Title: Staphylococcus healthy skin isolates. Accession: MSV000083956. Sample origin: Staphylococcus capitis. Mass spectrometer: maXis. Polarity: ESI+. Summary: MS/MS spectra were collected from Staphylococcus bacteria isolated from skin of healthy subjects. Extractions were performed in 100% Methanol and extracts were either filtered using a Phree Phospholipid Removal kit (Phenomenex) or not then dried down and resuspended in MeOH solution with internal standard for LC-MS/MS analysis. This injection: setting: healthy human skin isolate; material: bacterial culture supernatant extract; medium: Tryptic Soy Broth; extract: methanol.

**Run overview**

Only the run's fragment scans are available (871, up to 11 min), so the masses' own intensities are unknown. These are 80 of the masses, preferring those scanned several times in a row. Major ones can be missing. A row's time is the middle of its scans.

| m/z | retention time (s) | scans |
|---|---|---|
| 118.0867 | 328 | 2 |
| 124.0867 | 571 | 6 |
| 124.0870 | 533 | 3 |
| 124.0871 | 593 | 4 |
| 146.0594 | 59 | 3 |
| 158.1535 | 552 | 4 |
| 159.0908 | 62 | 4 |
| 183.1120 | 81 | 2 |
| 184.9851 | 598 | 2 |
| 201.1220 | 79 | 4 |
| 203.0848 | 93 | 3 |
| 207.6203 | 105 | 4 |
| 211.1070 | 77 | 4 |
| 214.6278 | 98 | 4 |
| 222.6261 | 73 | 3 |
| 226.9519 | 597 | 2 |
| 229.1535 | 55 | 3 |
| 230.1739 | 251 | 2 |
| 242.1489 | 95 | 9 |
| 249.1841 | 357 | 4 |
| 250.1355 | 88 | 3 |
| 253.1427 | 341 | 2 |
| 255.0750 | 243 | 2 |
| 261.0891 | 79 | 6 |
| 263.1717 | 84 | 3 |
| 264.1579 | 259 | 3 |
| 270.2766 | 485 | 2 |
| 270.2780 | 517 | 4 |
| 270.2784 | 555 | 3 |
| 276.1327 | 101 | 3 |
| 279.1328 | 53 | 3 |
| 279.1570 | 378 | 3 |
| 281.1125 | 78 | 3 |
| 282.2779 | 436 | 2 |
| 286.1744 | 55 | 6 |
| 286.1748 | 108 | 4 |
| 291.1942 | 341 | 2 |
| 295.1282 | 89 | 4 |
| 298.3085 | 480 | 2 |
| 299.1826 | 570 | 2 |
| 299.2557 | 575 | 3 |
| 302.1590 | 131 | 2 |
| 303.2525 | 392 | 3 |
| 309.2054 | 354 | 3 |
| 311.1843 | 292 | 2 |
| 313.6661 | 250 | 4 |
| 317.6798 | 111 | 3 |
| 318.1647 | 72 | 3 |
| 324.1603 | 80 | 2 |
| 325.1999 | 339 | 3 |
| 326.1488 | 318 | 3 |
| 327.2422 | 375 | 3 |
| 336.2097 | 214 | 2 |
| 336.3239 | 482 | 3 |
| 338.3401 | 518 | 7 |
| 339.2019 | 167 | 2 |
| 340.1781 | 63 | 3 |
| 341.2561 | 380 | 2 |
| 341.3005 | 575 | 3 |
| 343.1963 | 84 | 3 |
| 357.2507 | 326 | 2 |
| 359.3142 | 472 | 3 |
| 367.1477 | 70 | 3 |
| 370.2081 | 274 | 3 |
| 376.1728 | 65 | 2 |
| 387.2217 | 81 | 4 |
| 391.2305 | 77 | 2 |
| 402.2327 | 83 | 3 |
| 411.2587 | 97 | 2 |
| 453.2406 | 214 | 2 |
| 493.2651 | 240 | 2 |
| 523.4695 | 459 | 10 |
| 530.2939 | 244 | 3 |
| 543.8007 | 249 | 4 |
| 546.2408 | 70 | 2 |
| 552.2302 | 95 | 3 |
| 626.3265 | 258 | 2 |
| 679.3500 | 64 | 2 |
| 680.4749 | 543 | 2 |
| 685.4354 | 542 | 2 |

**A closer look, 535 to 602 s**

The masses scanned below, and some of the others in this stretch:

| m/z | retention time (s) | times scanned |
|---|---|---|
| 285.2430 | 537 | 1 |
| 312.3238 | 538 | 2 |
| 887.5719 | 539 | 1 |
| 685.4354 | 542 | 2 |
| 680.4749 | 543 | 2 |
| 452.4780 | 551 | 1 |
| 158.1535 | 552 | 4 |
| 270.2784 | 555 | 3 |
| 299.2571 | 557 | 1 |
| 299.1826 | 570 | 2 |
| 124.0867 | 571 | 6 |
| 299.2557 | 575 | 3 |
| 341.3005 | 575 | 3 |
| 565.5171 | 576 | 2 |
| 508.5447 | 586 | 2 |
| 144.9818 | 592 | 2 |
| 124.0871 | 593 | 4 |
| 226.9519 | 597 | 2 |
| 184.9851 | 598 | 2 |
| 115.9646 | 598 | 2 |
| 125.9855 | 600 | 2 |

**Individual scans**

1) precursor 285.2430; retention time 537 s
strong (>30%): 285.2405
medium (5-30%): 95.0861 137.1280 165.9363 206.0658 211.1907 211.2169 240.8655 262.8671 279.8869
Ion formula probably C17H33O3+. Possibly formed in the source.

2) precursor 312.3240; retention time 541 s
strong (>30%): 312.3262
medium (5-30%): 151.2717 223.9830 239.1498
Ion formula probably C20H42NO+. This scan alone may not settle the call.

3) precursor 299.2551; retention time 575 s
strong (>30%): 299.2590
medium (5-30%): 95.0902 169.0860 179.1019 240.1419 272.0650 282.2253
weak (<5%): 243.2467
Ion formula probably C18H35O3+. This scan alone may not settle the call.

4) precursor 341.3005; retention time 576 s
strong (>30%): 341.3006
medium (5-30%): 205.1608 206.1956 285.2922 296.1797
Ion formula probably C21H41O3+. Possibly formed in the source.

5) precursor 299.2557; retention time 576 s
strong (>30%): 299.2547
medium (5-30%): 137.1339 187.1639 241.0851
Ion formula probably C18H35O3+.

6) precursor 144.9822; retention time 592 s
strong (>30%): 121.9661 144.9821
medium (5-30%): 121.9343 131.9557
Composition C5H2N2NaS+; not identified further. This scan alone may not settle the call. Some main peaks are unassigned, so the spectrum may be mixed.

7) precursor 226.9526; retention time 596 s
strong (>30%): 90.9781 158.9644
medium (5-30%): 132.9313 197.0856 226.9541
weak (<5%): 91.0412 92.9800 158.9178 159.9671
Reads as salt cluster ion. This scan alone may not settle the call.

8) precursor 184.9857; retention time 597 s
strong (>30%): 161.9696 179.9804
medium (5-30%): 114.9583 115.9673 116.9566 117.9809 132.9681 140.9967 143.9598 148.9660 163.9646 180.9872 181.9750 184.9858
Reads as inorganic or metal-containing ion. This scan alone may not settle the call.

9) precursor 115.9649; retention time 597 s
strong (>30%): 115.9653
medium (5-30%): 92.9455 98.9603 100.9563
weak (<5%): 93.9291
Reads as inorganic or metal-containing ion. This scan alone may not settle the call.

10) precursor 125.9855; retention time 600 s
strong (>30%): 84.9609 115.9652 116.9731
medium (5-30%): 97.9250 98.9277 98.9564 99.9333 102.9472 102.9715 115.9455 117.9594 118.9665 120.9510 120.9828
Reads as inorganic or metal-containing ion.

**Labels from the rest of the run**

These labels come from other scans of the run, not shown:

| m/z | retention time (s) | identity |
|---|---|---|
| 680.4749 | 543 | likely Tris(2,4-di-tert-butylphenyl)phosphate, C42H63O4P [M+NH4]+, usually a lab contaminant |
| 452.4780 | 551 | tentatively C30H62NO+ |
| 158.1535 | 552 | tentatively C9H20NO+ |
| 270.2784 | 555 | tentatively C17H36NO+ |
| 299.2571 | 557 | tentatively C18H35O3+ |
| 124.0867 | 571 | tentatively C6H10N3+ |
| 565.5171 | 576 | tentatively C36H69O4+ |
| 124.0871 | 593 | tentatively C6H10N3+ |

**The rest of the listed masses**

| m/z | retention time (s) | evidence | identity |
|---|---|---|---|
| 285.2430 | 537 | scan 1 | tentatively C17H33O3+ |
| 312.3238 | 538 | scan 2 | tentatively C20H42NO+ |
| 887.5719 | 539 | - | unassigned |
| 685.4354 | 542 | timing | probably [M+Na]+ of the molecule that gives 680.4749 (likely Tris(2,4-di-tert-butylphenyl)phosphate), usually a lab contaminant |
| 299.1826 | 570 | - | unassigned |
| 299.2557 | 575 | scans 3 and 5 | tentatively C18H35O3+ |
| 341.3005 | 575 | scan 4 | tentatively C21H41O3+ |
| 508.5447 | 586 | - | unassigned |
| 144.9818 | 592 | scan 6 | probably C5H2N2NaS+ (the spectrum may be mixed) |
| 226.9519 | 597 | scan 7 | probably a salt cluster ion |
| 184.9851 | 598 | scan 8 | probably an inorganic or metal-containing ion |
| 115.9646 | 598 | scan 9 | probably an inorganic or metal-containing ion |
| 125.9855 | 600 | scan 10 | probably an inorganic or metal-containing ion |

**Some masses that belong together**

- At 543 s, 2 masses probably come from one molecule, likely Tris(2,4-di-tert-butylphenyl)phosphate (C42H63O4P), usually a lab contaminant: 680.4749 [M+NH4]+ and 685.4354 [M+Na]+.